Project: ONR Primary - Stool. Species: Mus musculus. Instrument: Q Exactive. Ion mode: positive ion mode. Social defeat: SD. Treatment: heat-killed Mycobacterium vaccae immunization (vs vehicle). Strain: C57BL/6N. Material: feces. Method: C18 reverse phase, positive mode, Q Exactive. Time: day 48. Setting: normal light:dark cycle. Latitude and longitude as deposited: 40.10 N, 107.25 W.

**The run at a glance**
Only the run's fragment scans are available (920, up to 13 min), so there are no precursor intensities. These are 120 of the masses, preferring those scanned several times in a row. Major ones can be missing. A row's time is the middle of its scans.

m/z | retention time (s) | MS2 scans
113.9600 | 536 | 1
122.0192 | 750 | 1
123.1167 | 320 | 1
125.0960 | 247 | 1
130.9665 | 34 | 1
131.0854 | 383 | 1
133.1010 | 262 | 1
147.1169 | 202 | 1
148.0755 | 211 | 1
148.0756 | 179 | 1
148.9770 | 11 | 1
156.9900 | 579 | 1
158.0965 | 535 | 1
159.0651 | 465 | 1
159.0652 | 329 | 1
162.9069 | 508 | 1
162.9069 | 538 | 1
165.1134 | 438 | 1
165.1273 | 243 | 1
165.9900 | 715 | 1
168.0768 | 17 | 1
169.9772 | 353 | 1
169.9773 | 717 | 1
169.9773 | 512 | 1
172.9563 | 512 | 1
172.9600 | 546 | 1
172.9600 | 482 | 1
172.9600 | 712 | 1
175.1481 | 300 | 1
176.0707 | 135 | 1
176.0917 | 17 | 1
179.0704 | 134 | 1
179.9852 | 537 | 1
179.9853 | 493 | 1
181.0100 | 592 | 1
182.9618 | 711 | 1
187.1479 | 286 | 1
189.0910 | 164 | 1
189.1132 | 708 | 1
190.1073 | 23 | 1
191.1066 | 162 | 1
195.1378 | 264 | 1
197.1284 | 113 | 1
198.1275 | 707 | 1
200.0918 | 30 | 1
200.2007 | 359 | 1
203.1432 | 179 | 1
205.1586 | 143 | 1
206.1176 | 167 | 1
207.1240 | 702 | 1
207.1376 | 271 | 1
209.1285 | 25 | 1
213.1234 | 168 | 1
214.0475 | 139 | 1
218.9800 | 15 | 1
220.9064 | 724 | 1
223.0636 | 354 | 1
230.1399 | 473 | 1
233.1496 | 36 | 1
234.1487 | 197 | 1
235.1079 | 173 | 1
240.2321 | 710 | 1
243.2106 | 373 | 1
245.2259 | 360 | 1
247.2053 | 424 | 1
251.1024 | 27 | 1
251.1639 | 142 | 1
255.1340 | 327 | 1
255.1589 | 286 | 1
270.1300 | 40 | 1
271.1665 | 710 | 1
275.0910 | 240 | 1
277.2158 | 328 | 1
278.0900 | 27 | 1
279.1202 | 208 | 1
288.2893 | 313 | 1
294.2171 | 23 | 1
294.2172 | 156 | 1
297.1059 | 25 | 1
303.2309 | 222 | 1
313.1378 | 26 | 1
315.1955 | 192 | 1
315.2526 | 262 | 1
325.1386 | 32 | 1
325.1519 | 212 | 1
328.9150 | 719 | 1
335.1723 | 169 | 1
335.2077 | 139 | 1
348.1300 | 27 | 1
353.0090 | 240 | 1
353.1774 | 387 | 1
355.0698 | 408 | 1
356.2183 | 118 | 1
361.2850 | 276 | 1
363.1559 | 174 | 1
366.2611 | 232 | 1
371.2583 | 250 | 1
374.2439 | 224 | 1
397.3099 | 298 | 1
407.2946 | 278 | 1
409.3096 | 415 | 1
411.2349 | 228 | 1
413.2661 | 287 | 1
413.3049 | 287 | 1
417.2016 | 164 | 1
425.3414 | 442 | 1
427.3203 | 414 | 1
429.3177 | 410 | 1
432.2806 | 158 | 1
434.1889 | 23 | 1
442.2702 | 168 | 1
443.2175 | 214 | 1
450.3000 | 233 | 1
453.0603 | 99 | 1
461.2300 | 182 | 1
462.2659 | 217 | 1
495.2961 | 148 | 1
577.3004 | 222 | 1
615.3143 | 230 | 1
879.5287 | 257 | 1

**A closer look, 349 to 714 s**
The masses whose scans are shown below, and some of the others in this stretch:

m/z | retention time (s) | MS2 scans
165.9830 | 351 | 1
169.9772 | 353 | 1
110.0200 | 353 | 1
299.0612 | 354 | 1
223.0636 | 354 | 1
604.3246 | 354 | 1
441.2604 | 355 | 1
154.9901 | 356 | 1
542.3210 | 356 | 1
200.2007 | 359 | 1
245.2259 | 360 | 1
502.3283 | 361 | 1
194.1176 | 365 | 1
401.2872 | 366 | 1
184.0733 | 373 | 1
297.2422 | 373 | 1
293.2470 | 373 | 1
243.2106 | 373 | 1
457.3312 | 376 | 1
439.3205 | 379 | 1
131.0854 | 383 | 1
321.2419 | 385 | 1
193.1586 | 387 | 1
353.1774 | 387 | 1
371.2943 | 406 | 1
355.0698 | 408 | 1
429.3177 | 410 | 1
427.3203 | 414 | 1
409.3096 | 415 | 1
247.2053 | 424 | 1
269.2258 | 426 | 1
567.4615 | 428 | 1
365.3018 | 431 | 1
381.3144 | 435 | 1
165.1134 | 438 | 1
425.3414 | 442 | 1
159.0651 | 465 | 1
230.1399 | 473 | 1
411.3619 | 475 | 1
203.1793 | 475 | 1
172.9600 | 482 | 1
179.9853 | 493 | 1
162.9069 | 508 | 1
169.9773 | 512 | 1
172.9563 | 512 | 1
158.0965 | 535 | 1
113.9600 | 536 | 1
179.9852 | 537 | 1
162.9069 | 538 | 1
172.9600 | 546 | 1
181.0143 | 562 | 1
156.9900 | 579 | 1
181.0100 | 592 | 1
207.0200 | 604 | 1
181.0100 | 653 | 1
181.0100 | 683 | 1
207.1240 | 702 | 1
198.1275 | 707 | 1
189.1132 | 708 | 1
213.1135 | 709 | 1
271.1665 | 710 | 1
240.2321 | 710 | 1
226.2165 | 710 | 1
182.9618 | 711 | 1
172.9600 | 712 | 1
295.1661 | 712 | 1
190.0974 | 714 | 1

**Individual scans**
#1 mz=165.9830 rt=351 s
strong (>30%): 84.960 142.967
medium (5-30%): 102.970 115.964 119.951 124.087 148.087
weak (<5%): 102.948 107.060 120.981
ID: Reads as inorganic or metal-containing ion.

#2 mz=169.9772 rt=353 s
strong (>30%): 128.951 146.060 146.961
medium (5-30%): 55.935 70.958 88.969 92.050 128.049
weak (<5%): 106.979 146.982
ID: Reads as inorganic or metal-containing ion.

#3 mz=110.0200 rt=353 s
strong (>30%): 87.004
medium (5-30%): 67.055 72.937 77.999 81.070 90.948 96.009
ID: Formula: undetermined. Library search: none.

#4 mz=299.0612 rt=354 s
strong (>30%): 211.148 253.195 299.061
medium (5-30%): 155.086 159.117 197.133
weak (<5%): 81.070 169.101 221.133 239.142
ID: Formula: undetermined. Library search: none.

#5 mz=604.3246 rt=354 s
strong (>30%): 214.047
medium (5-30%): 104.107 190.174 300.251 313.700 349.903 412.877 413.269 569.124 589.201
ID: C34H47NNaO7+; most likely C34H47NO7 as [M+Na]+. No structure assigned. This scan alone may not settle the call.
Peaks:
413.269 = C26H37O4+
214.047 = C10H9NNaO3+
104.107 = C5H14NO+
Candidates for C34H47NO7 [M+Na]+, with the chance of each:
CC(CCC(=O)O)C1CCC2C3C(O)CC4CC(OC(=O)CC5C(=O)Nc6ccccc65)CCC4(C)C3CC(O)C12C (in silico): 10%
other: 90%

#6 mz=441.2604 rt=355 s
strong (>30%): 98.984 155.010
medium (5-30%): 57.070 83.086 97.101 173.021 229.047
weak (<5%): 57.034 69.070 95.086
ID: Tentatively the lipid LPG O-14:1 (C20H41O8P, [M+H]+).
Peaks:
229.047 = C6H14O7P+
173.021 = C3H10O6P+
155.010 = C3H8O5P+
98.984 = H4O4P+
97.101 = C7H13+
95.086 = C7H11+
83.086 = C6H11+
57.070 = C4H9+

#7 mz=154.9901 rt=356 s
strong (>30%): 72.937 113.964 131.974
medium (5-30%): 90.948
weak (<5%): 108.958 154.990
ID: Reads as inorganic or metal-containing ion.

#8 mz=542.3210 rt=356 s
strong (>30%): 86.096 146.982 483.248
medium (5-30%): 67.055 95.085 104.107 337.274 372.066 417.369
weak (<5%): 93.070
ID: C26H50NNaO7P+; most likely C26H50NO7P as [M+Na]+. No structure assigned. Likely class: Glycerophospholipids.
Peaks:
483.248 = C23H41NaO7P+
337.274 = C21H37O3+
146.982 = C2H5NaO4P+
104.107 = C5H14NO+
95.085 = C7H11+
93.070 = C7H9+
86.096 = C5H12N+
67.055 = C5H7+

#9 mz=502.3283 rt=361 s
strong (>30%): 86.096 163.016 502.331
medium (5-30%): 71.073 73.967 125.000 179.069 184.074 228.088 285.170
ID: Ion formula probably C26H49NO6P+. This ion alone may not settle the call.
Peaks:
502.331 = C26H49NO6P+ (precursor)
184.074 = C5H15NO4P+
179.069 = C10H11O3+
163.016 = C5H8O4P+
125.000 = C2H6O4P+
86.096 = C5H12N+

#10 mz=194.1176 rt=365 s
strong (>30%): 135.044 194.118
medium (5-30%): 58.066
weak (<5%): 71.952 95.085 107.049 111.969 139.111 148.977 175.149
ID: [M]+ of C11H16NO2; best candidate, uncertain: (4-carboxyphenyl)methyl-trimethylazanium, C[N+](C)(C)Cc1ccc(C(=O)O)cc1.
Peaks:
194.118 = C11H16NO2+ (precursor)
135.044 = C8H7O2+
58.066 = C3H8N+
Candidates for C11H16NO2 [M]+, with the chance of each:
(4-carboxyphenyl)methyl-trimethylazanium, C[N+](C)(C)Cc1ccc(C(=O)O)cc1: 57%
(3-carboxyphenyl)methyl-trimethylazanium, C[N+](C)(C)Cc1cccc(C(=O)O)c1: 6%
other: 37%

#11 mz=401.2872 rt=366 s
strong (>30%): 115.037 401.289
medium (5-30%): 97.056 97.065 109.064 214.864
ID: C20H42NaO6+; most likely C20H42O6 as [M+Na]+. No structure assigned. This scan alone may not settle the call.
Peaks:
401.289 = C20H42NaO6+ (precursor)
115.037 = C3H8NaO3+
109.064 = C7H9O+
97.065 = C6H9O+

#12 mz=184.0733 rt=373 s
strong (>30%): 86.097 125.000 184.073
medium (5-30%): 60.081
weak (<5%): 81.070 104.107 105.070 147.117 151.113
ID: Ion formula C5H15NO4P+; adduct and structure open.
Peaks:
184.073 = C5H15NO4P+ (precursor)
125.000 = C2H6O4P+
86.097 = C5H12N+
60.081 = C3H10N+
Candidates for C5H14NO4P [M]+, with the chance of each:
Phosphocholine, C[N+](C)(C)CCOP(=O)([O-])O: 48%
other: 52%

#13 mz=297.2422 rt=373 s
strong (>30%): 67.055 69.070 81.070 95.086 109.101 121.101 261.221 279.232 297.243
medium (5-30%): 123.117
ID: Tentatively the lipid FA 18:1;O2 (C18H34O4, [M+H-H2O]+).
Peaks:
297.243 = C18H33O3+ (precursor)
279.232 = C18H31O2+
261.221 = C18H29O+
123.117 = C9H15+
121.101 = C9H13+
109.101 = C8H13+
95.086 = C7H11+
81.070 = C6H9+
69.070 = C5H9+
67.055 = C5H7+

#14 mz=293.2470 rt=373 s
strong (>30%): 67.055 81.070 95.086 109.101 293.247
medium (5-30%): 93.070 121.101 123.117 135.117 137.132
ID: Tentatively the lipid FA 18:3 methyl ester (C19H32O2, [M+H]+).
Peaks:
293.247 = C19H33O2+ (precursor)
137.132 = C10H17+
135.117 = C10H15+
123.117 = C9H15+
121.101 = C9H13+
109.101 = C8H13+
95.086 = C7H11+
93.070 = C7H9+
81.070 = C6H9+
67.055 = C5H7+

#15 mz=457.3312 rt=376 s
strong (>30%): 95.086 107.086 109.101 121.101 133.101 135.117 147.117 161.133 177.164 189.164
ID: Level 3: related to the [M+H]+ ion of 3-Hydroxy-11-ursen-28,13-olide, CC1CCC23CCC4(C)C5(C)CCC6C(C)(C)C(O)CCC6(C)C5C=CC4(OC2=O)C3C1C, with +O -CH2 (+1.9793 Da). Ion C29H45O4+, neutral C29H44O4. The formula is firmer than the structure.
Peaks:
189.164 = C14H21+
177.164 = C13H21+
161.133 = C12H17+
147.117 = C11H15+
135.117 = C10H15+
133.101 = C10H13+
121.101 = C9H13+
109.101 = C8H13+
107.086 = C8H11+
95.086 = C7H11+

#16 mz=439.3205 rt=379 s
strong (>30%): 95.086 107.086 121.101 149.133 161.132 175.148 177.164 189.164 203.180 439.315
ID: Elutes with scan 15, and the two masses fit one molecule, C29H44O4, as [M+H]+ there and [M+H-H2O]+ here. So this ion is probably C29H43O3+.
Peaks:
203.180 = C15H23+
189.164 = C14H21+
177.164 = C13H21+
175.148 = C13H19+
161.132 = C12H17+
149.133 = C11H17+
121.101 = C9H13+
107.086 = C8H11+
95.086 = C7H11+

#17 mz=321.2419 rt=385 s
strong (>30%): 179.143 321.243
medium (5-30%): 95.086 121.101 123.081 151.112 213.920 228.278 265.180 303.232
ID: Ion formula C20H33O3+; adduct and structure open.
Peaks:
321.243 = C20H33O3+ (precursor)
303.232 = C20H31O2+
265.180 = C16H25O3+
179.143 = C12H19O+
151.112 = C10H15O+
123.081 = C8H11O+
121.101 = C9H13+
95.086 = C7H11+

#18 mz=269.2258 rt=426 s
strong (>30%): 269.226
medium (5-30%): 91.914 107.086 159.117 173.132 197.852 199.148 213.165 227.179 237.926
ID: Ion formula C20H29+; adduct and structure open.
Peaks:
269.226 = C20H29+ (precursor)
227.179 = C17H23+
213.165 = C16H21+
199.148 = C15H19+
173.132 = C13H17+
159.117 = C12H15+
107.086 = C8H11+

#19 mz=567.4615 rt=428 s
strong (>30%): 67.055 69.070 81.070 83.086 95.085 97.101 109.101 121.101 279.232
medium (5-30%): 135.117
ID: Ion formula probably C34H63O6+.
Peaks:
279.232 = C18H31O2+
135.117 = C10H15+
121.101 = C9H13+
109.101 = C8H13+
97.101 = C7H13+
95.085 = C7H11+
83.086 = C6H11+
81.070 = C6H9+
69.070 = C5H9+
67.055 = C5H7+

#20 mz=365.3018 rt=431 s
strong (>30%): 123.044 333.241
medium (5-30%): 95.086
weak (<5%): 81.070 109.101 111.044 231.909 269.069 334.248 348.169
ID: Small ions: 123.044 C7H7O2+, 95.086 C7H11+. Formula: undetermined. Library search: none.

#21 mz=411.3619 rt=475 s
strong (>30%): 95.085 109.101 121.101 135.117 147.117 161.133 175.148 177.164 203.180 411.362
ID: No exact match. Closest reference: 24(S)-hydroxycholesterol, CC(C)C(O)CCC(C)C1CCC2C3CC=C4CC(O)CCC4(C)C3CCC12C ([M+H-H2O]+ 385.3465), shifted by +26.0157 (+C2H2). That gives C29H47O+. Most simply C2H2 more (two carbons and a double bond), position undetermined. The link is tentative.
Peaks:
411.362 = C29H47O+ (precursor)
203.180 = C15H23+
177.164 = C13H21+
175.148 = C13H19+
161.133 = C12H17+
147.117 = C11H15+
135.117 = C10H15+
121.101 = C9H13+
109.101 = C8H13+
95.085 = C7H11+

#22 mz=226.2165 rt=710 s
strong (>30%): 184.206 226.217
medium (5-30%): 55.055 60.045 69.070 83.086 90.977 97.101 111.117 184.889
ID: Ion formula C14H28NO+; adduct and structure open.
Peaks:
226.217 = C14H28NO+ (precursor)
184.206 = C12H26N+
111.117 = C8H15+
97.101 = C7H13+
83.086 = C6H11+
69.070 = C5H9+
60.045 = C2H6NO+
55.055 = C4H7+

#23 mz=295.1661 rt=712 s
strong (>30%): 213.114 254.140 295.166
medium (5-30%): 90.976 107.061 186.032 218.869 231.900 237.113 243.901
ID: Ion formula probably C16H19N6+.
Peaks:
295.166 = C16H19N6+ (precursor)
254.140 = C14H16N5+
237.113 = C14H13N4+
213.114 = C12H13N4+
107.061 = C6H7N2+

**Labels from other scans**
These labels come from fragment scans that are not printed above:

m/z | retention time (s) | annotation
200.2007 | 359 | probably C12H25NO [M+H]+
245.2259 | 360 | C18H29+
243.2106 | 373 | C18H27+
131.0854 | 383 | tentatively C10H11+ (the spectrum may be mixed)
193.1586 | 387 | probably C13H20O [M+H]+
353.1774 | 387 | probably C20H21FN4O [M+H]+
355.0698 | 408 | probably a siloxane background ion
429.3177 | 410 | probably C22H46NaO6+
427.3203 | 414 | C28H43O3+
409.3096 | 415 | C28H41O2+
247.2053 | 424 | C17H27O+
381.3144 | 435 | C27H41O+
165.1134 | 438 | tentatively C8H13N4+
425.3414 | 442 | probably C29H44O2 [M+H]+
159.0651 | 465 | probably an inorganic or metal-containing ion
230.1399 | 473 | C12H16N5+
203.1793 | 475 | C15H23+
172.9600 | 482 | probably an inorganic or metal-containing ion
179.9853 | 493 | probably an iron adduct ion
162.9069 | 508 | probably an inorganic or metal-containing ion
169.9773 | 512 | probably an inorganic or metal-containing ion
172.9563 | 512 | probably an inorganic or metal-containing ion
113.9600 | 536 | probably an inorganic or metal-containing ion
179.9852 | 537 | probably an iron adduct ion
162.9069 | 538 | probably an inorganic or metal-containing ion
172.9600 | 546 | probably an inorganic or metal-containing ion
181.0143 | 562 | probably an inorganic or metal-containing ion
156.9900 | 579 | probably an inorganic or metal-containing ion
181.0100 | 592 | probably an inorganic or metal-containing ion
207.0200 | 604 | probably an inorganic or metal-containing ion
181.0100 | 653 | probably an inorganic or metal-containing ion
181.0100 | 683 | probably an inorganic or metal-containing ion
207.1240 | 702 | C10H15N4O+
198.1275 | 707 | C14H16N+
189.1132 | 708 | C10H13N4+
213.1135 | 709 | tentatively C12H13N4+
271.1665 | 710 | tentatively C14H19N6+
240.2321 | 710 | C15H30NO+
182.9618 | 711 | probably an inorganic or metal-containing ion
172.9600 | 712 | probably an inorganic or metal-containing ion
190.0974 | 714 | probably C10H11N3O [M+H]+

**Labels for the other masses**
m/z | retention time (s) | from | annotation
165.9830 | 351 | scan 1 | probably an inorganic or metal-containing ion
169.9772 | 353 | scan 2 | probably an inorganic or metal-containing ion
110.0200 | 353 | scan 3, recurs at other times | no label (perhaps background, or a peak's tail)
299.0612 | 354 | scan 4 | no label
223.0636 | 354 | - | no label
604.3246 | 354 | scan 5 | probably C34H47NO7 [M+Na]+
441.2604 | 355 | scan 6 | tentatively LPG O-14:1, C20H41O8P [M+H]+
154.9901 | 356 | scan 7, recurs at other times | probably an inorganic or metal-containing ion (perhaps background, or a peak's tail)
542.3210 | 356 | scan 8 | probably C26H50NO7P [M+Na]+
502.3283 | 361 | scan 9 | tentatively C26H49NO6P+
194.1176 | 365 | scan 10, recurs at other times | tentatively (4-carboxyphenyl)methyl-trimethylazanium, C11H16NO2 [M]+, usually a lab contaminant (perhaps background, or a peak's tail)
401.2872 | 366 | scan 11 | probably C20H42O6 [M+Na]+
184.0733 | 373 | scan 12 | C5H15NO4P+
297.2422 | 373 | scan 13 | tentatively FA 18:1;O2, C18H34O4 [M+H-H2O]+
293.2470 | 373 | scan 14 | tentatively FA 18:3 methyl ester, C19H32O2 [M+H]+
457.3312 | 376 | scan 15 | probably C29H44O4 [M+H]+
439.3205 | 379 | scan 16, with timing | probably [M+H-H2O]+ of the molecule that gives 457.3312 (C29H44O4)
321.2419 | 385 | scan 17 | C20H33O3+
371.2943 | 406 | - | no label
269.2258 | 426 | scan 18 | C20H29+
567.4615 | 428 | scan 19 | tentatively C34H63O6+
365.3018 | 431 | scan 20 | no label
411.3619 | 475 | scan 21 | C29H47O+
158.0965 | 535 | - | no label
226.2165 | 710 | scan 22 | C14H28NO+
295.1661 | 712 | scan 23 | tentatively C16H19N6+

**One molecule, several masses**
- At 376 s, 2 masses probably come from one molecule, C29H44O4: 457.3312 [M+H]+ and 439.3205 [M+H-H2O]+.